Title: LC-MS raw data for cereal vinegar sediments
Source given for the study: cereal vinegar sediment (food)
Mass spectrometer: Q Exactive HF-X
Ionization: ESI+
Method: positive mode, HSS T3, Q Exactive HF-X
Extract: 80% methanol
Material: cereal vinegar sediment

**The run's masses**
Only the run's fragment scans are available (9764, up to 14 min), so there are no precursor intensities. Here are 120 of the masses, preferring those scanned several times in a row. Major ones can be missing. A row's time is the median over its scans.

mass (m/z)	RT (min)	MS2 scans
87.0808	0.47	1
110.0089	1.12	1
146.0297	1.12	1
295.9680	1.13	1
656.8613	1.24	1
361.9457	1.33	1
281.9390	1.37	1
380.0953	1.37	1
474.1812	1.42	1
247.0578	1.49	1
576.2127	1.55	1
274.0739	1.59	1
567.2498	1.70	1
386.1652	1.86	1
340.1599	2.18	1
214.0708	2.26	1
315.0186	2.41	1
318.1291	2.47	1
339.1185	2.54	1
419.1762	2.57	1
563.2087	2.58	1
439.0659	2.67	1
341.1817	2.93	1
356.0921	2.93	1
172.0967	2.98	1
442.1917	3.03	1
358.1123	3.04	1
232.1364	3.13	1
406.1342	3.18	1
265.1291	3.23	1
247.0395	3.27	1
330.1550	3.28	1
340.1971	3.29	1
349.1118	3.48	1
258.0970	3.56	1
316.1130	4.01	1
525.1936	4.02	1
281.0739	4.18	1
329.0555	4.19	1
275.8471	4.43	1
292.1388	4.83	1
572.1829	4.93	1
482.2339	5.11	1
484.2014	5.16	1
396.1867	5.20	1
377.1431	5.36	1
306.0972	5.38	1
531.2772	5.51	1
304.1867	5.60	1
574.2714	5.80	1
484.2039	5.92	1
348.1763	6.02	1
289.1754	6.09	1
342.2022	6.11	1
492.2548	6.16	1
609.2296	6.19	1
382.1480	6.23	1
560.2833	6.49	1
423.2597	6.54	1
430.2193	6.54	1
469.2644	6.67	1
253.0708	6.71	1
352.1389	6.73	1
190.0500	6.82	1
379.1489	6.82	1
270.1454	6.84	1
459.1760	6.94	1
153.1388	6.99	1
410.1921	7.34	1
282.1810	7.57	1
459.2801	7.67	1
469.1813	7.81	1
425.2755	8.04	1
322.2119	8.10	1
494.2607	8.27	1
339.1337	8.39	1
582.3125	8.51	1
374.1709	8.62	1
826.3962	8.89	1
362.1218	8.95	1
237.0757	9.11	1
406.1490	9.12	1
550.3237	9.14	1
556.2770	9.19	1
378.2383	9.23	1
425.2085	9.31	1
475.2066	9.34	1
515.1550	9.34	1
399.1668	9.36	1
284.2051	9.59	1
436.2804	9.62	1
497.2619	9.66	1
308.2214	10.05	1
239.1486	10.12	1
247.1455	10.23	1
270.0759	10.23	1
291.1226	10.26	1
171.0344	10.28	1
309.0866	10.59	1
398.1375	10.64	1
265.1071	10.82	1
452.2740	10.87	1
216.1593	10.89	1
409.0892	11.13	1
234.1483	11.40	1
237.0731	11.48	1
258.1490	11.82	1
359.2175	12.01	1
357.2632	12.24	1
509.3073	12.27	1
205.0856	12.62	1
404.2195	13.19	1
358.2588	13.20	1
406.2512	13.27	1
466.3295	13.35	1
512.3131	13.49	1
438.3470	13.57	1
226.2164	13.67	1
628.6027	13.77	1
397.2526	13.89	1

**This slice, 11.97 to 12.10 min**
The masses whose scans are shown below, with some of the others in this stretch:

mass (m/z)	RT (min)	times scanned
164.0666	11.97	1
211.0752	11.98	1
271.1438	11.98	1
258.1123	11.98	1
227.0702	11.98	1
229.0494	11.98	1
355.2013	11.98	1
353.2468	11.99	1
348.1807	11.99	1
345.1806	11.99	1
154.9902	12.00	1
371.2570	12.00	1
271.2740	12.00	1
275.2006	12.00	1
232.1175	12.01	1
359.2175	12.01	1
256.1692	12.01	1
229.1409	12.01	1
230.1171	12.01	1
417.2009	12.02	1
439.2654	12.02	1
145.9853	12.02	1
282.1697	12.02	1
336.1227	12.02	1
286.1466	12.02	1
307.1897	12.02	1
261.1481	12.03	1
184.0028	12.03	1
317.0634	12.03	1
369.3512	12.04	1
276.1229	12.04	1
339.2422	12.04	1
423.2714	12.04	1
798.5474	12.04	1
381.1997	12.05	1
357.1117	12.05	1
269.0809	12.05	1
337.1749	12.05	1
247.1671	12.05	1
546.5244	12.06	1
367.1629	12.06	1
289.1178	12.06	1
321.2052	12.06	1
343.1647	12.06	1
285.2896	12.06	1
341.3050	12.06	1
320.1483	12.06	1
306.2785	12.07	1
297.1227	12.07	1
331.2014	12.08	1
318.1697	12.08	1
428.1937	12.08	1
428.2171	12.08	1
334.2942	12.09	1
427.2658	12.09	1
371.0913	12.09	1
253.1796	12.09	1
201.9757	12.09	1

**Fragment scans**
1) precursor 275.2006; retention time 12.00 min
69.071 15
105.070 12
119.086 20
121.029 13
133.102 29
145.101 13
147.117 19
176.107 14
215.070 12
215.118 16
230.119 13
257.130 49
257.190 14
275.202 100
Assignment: The ion is C18H27O2+. (p = 1.00).
Peak formulas, by exact mass:
69.071 = C5H9+
105.070 = C8H9+
119.086 = C9H11+
121.029 = C7H5O2+
133.102 = C10H13+
145.101 = C11H13+
147.117 = C11H15+
257.190 = C18H25O+ (H2O lost)
275.202 = C18H27O2+ (precursor)

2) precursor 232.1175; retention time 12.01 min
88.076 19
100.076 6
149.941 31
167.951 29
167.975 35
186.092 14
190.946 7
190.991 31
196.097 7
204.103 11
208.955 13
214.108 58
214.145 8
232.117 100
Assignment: Mass differences fit H2O to 214.108, 2 H2O to 196.097, C5H8O4 to 100.076. Low-mass fragments fit 100.076 C5H10NO+, 88.076 C4H10NO+. No formula scored well. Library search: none.

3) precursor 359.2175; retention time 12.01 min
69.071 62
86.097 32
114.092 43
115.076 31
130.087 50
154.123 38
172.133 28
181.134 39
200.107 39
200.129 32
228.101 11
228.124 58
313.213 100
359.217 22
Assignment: Likely formula C17H30N2O6 ([M+H]+, ion C17H31N2O6+). (p = 0.85).
Peak formulas, by exact mass:
69.071 = C5H9+
86.097 = C5H12N+
114.092 = C6H12NO+
115.076 = C6H11O2+
130.087 = C6H12NO2+
154.123 = C9H16NO+
172.133 = C9H18NO2+
181.134 = C10H17N2O+
200.129 = C10H18NO3+
228.101 = C11H16O5+•
228.124 = C11H18NO4+
313.213 = C16H29N2O4+ (CH2O2 lost)
359.217 = C17H31N2O6+ (precursor)

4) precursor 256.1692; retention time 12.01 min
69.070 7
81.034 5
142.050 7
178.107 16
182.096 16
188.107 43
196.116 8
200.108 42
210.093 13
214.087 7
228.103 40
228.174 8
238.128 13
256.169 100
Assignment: Mass differences fit CO to 228.174, C4H8 to 200.108, C5H8 to 188.107. Low-mass fragments fit 81.034 C5H5O+, 69.070 C5H9+. No formula scored well. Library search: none.

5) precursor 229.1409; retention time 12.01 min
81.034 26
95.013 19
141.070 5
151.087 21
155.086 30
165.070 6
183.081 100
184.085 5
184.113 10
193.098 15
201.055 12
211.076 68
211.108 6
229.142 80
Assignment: No formula scored well. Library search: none.

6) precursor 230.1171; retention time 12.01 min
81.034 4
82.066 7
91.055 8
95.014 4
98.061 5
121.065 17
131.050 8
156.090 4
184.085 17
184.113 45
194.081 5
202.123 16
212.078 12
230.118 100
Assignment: Likely formula C14H15NO2 ([M+H]+, ion C14H16NO2+). (p = 0.76).
Peak formulas, by exact mass:
81.034 = C5H5O+
82.066 = C5H8N+
91.055 = C7H7+
95.014 = C5H3O2+
98.061 = C5H8NO+
121.065 = C8H9O+
131.050 = C9H7O+ (C5H9NO lost)
184.113 = C13H14N+ (CH2O2 lost)
202.123 = C13H16NO+ (CO lost)
230.118 = C14H16NO2+ (precursor)

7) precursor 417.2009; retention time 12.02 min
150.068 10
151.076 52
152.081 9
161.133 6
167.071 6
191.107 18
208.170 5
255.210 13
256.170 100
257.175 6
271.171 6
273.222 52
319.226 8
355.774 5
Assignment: Formula candidates: C22H29N2O6+ 0.21. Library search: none.

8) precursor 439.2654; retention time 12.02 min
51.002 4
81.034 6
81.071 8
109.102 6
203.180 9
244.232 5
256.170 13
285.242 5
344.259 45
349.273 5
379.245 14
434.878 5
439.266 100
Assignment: Mass differences fit C2H4O2 to 379.245. Low-mass fragments fit 109.102 C8H13+, 81.071 C6H9+, 81.034 C5H5O+. No formula scored well. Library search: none.

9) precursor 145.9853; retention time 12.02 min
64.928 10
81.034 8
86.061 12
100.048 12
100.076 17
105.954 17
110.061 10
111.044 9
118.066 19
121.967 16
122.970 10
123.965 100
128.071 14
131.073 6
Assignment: No formula scored well. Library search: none.

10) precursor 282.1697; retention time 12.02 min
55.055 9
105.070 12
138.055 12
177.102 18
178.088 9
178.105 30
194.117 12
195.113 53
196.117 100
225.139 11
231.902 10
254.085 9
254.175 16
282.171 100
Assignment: Tentative composition C15H24NO4+. This ion alone may not settle the call.

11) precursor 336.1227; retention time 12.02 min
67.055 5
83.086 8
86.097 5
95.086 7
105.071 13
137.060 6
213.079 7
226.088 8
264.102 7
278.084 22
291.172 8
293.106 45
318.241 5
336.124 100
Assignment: Tentative composition C20H18NO4+. (p = 0.65).
Peak formulas, by exact mass:
67.055 = C5H7+
83.086 = C6H11+
95.086 = C7H11+
105.071 = C8H9+
137.060 = C8H9O2+
213.079 = C13H11NO2+•
226.088 = C14H12NO2+
264.102 = C17H14NO2+ (C3H4O2 lost)
293.106 = C18H15NO3+•
336.124 = C20H18NO4+ (precursor)

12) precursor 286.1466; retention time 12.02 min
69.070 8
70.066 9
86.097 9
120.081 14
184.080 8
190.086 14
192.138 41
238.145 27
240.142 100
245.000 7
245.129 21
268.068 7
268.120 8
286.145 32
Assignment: Tentative composition C14H24NO3S+. (p = 0.58).
Peak formulas, by exact mass:
69.070 = C5H9+
70.066 = C4H8N+
86.097 = C5H12N+
120.081 = C8H10N+
184.080 = C9H14NOS+
192.138 = C12H18NO+ (C2H6O2S lost)
238.145 = C13H20NO3+ (CH4S lost)
240.142 = C13H22NOS+ (CH2O2 lost)
286.145 = C14H24NO3S+ (precursor)

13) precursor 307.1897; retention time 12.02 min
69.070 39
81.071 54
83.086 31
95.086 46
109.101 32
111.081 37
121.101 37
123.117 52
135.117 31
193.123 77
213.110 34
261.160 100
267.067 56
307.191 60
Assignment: Tentative composition C18H27O4+. (p = 0.80).
Peak formulas, by exact mass:
69.070 = C5H9+
81.071 = C6H9+
83.086 = C6H11+
95.086 = C7H11+
109.101 = C8H13+
111.081 = C7H11O+
121.101 = C9H13+
123.117 = C9H15+
135.117 = C10H15+
193.123 = C12H17O2+
307.191 = C18H27O4+ (precursor)

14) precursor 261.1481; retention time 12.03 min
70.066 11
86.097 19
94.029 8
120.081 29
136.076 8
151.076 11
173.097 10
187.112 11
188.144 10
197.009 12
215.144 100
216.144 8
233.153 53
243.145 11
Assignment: Mass differences fit CO to 233.153, CH2O2 to 215.144. Low-mass fragments fit 86.097 C5H12N+, 70.066 C4H8N+. No formula scored well. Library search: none.

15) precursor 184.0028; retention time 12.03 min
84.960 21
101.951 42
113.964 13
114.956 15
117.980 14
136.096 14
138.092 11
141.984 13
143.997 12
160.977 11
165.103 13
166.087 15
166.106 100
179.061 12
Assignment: No formula scored well. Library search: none.

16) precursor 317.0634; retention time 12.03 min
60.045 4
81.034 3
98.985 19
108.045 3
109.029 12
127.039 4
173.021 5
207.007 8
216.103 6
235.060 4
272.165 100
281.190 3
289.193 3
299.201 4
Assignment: Tentative composition C14H14NaO7+. This ion alone may not settle the call. Some main peaks are unassigned, so the spectrum may be mixed.

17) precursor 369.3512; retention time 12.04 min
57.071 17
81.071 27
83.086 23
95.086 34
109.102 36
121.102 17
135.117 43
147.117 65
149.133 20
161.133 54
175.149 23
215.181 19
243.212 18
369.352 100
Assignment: The ion is C27H45+. (p = 1.00). Class: Steroids and steroid derivatives.
Peak formulas, by exact mass:
57.071 = C4H9+
81.071 = C6H9+
83.086 = C6H11+
95.086 = C7H11+
109.102 = C8H13+
121.102 = C9H13+
135.117 = C10H15+
147.117 = C11H15+
149.133 = C11H17+
161.133 = C12H17+
175.149 = C13H19+
215.181 = C16H23+
243.212 = C18H27+
369.352 = C27H45+ (precursor)

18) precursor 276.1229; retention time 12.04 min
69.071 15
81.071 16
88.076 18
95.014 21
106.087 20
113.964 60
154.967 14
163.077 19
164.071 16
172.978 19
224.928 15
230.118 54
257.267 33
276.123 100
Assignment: Tentative composition C15H18NO4+. (p = 0.80).
Peak formulas, by exact mass:
69.071 = C5H9+
81.071 = C6H9+
88.076 = C4H10NO+
95.014 = C5H3O2+
106.087 = C4H12NO2+
163.077 = C10H11O2+
164.071 = C9H10NO2+
230.118 = C14H16NO2+ (CH2O2 lost)
276.123 = C15H18NO4+ (precursor)

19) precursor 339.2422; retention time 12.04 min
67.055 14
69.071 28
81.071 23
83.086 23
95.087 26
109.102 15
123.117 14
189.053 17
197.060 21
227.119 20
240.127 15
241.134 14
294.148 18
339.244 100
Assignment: Low-mass fragments fit 123.117 C9H15+, 109.102 C8H13+, 95.087 C7H11+, 83.086 C6H11+, 81.071 C6H9+, 67.055 C5H7+. No formula scored well. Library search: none.

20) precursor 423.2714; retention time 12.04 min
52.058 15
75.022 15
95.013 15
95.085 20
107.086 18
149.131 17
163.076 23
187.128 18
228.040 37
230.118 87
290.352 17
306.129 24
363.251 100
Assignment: Low-mass fragments fit 107.086 C8H11+, 95.085 C7H11+, 95.013 C5H3O2+. No formula scored well. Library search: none.

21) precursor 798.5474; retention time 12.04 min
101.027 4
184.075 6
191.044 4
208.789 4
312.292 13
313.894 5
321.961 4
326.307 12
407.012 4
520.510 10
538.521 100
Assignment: Likely formula C40H80NO12P ([M+H]+, ion C40H81NO12P+). (p = 0.95). Class: Sphingolipids.
Peak formulas, by exact mass:
184.075 = C5H15NO4P+
312.292 = C19H38NO2+
326.307 = C20H40NO2+
520.510 = C34H66NO2+
538.521 = C34H68NO3+

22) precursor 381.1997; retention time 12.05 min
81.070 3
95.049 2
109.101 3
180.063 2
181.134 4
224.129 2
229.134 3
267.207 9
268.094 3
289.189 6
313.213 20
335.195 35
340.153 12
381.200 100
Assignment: Comes out with scan 3, and together they fit one molecule, C17H30N2O6, as [M+H]+ there and [M+Na]+ here. That would make the ion C17H30N2NaO6+.
Peak formulas, by exact mass:
81.070 = C6H9+
95.049 = C6H7O+
109.101 = C8H13+
181.134 = C10H17N2O+
224.129 = C12H18NO3+
229.134 = C14H17N2O+
267.207 = C15H27N2O2+
289.189 = C15H26N2NaO2+ (C2H4O4 lost)
313.213 = C16H29N2O4+ (CHNaO2 lost)
335.195 = C16H28N2NaO4+ (CH2O2 lost)
381.200 = C17H30N2NaO6+ (precursor)

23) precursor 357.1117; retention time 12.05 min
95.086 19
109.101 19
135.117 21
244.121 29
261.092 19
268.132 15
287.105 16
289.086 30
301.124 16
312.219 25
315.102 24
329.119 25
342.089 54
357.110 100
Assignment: Mass differences fit CO to 329.119, C2H2O to 315.102. Formula candidates: C15H21N2O6S+ 0.60. If right, neutral C15H20N2O6S, [M+H]+. Under C15H21N2O6S+: peaks explained: 329.119 C14H21N2O5S+, 315.102 C13H19N2O5S+, 301.124 C13H21N2O4S+, 289.086 C11H17N2O5S+, 287.105 C15H15N2O4+, 261.092 C10H17N2O4S+, 135.117 C10H15+, 109.101 C8H13+, 95.086 C7H11+. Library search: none.

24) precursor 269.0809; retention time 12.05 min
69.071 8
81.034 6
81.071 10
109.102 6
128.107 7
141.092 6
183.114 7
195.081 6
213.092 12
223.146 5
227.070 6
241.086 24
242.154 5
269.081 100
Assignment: Mass differences fit C2H2O3 to 195.081. Low-mass fragments fit 141.092 C8H13O2+, 128.107 C7H14NO+, 109.102 C8H13+, 81.034 C5H5O+, 69.071 C5H9+. No formula scored well. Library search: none.

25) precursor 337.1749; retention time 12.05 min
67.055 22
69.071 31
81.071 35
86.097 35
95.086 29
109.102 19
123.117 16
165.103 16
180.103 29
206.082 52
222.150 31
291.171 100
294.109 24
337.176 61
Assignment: Tentative composition C17H25N2O5+. (p = 0.83).
Peak formulas, by exact mass:
67.055 = C5H7+
69.071 = C5H9+
81.071 = C6H9+
86.097 = C5H12N+
95.086 = C7H11+
109.102 = C8H13+
123.117 = C9H15+
165.103 = C9H13N2O+
180.103 = C10H14NO2+
206.082 = C11H12NO3+
222.150 = C13H20NO2+
291.171 = C16H23N2O3+ (CH2O2 lost)
337.176 = C17H25N2O5+ (precursor)

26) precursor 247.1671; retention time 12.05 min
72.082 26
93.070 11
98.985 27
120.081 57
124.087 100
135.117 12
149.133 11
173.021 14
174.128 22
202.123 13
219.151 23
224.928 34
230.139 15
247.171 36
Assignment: Possibly a dimer of the ion at 124.087. Low-mass fragments fit 135.117 C10H15+, 124.087 C6H10N3+, 93.070 C7H9+, 72.082 C4H10N+. No formula scored well. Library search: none.

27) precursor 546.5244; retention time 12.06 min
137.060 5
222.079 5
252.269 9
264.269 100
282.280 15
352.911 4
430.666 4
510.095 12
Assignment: Level 3: Cer 18:1;O2/18:1 | C36H69NO3 | [M+H-H2O]+.
Peak formulas, by exact mass:
137.060 = C8H9O2+
252.269 = C17H34N+
264.269 = C18H34N+
282.280 = C18H36NO+

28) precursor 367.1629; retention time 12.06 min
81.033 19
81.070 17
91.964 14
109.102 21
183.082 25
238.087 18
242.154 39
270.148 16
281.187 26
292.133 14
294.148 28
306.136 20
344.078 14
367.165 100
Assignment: Likely formula C19H24N2O4 ([M+Na]+, ion C19H24N2NaO4+). This ion alone may not settle the call. (p = 0.74).
Peak formulas, by exact mass:
81.033 = C5H5O+
81.070 = C6H9+
109.102 = C8H13+
183.082 = C13H11O+
238.087 = C15H12NO2+
270.148 = C15H21NNaO2+ (C4H3NO2 lost)
292.133 = C17H19NNaO2+ (C2H5NO2 lost)
294.148 = C17H21NNaO2+ (C2H3NO2 lost)
306.136 = C17H19N2NaO2+•
367.165 = C19H24N2NaO4+ (precursor)

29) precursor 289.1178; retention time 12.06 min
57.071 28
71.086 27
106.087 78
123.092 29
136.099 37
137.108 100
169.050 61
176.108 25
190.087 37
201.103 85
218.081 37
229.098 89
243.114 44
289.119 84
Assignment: Formula C15H16N2O4 ([M+H]+), rings plus double bonds: 9. No structure assigned.
Peak formulas, by exact mass:
57.071 = C4H9+
71.086 = C5H11+
123.092 = C7H11N2+
136.099 = C8H12N2+•
137.108 = C8H13N2+
169.050 = C8H9O4+
176.108 = C11H14NO+
190.087 = C11H12NO2+ (C4H5NO2 lost)
201.103 = C12H13N2O+ (C3H4O3 lost)
218.081 = C12H12NO3+ (C3H5NO lost)
229.098 = C13H13N2O2+ (C2H4O2 lost)
243.114 = C14H15N2O2+ (CH2O2 lost)
289.119 = C15H17N2O4+ (precursor)

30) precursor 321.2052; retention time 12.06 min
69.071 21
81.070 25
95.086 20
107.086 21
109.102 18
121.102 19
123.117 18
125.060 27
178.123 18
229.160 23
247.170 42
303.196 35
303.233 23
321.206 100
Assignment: The ion is C19H29O4+. (p = 1.00).
Peak formulas, by exact mass:
69.071 = C5H9+
81.070 = C6H9+
95.086 = C7H11+
107.086 = C8H11+
109.102 = C8H13+
121.102 = C9H13+
123.117 = C9H15+
125.060 = C7H9O2+
229.160 = C16H21O+ (C3H8O3 lost)
247.170 = C16H23O2+ (C3H6O2 lost)
321.206 = C19H29O4+ (precursor)

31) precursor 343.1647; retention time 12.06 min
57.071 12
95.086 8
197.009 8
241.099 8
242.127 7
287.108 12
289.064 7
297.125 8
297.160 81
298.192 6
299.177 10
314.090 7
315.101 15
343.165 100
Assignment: Level 4: C19H22N2O4 | [M+H]+.
Peak formulas, by exact mass:
57.071 = C4H9+
95.086 = C7H11+
241.099 = C14H13N2O2+
297.125 = C17H17N2O3+ (C2H6O lost)
297.160 = C18H21N2O2+ (CH2O2 lost)
299.177 = C18H23N2O2+ (CO2 lost)
343.165 = C19H23N2O4+ (precursor)

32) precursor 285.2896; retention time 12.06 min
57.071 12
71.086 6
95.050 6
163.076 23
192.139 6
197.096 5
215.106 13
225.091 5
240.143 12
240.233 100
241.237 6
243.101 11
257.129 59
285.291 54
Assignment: Likely formula C17H36N2O ([M+H]+, ion C17H37N2O+).

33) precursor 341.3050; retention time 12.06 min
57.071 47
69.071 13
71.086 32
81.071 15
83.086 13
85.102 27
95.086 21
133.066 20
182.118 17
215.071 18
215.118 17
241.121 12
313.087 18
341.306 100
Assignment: The ion is C21H41O3+.

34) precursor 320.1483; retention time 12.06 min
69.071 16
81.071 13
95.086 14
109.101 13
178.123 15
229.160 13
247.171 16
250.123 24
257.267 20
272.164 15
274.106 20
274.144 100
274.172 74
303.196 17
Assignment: Tentative composition C17H22NO5+. This ion alone may not settle the call.

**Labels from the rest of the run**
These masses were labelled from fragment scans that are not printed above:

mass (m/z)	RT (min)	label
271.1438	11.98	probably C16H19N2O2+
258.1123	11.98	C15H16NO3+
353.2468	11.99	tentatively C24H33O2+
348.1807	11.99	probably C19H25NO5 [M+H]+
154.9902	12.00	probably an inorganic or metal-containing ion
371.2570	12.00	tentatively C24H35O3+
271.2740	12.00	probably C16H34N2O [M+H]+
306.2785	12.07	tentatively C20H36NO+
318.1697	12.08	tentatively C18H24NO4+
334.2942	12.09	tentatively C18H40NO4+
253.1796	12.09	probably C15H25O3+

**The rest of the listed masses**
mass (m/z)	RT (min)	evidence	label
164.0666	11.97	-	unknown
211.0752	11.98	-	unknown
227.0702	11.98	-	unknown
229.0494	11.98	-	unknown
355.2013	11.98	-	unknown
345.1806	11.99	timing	probably [M+H]+ of the molecule that gives 367.1629 (C19H24N2O4)
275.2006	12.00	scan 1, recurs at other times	C18H27O2+ (perhaps background, or a peak's tail)
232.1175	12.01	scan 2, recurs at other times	unknown (perhaps background, or a peak's tail)
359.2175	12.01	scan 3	probably C17H30N2O6 [M+H]+
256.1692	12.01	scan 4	unknown
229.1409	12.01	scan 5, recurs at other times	unknown (perhaps background, or a peak's tail)
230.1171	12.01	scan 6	probably C14H15NO2 [M+H]+
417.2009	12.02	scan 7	unknown
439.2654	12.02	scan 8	unknown
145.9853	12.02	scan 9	unknown
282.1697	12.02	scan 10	tentatively C15H24NO4+
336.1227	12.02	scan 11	tentatively C20H18NO4+
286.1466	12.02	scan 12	tentatively C14H24NO3S+
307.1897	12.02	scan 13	tentatively C18H27O4+
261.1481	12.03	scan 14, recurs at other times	unknown (perhaps background, or a peak's tail)
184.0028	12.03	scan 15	unknown
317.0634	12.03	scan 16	tentatively C14H14NaO7+ (the spectrum may be mixed)
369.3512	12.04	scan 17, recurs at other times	C27H45+ (perhaps background, or a peak's tail)
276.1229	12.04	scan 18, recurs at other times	tentatively C15H18NO4+ (perhaps background, or a peak's tail)
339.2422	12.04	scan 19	unknown
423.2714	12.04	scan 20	unknown
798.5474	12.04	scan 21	probably C40H80NO12P [M+H]+
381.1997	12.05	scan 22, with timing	probably [M+Na]+ of the molecule that gives 359.2175 (C17H30N2O6)
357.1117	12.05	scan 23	unknown
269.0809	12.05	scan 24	unknown
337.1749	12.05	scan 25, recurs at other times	tentatively C17H25N2O5+ (perhaps background, or a peak's tail)
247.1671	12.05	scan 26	unknown
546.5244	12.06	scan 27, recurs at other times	Cer 18:1;O2/18:1, C36H69NO3 [M+H-H2O]+ (perhaps background, or a peak's tail)
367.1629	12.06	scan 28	probably C19H24N2O4 [M+Na]+
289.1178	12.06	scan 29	probably C15H16N2O4 [M+H]+
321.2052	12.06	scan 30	C19H29O4+
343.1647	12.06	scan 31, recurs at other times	probably C19H22N2O4 [M+H]+ (perhaps background, or a peak's tail)
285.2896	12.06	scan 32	probably C17H36N2O [M+H]+
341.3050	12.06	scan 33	probably C21H41O3+
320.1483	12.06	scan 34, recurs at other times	tentatively C17H22NO5+ (perhaps background, or a peak's tail)
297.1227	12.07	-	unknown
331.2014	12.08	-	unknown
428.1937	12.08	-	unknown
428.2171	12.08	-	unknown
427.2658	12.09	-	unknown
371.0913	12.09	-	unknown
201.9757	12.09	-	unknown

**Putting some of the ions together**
- At 12.01 min, 2 masses probably come from one molecule, C17H30N2O6: 359.2175 [M+H]+ and 381.1997 [M+Na]+.
- At 12.06 min, 2 masses probably come from one molecule, C19H24N2O4: 367.1629 [M+Na]+ and 345.1806 [M+H]+.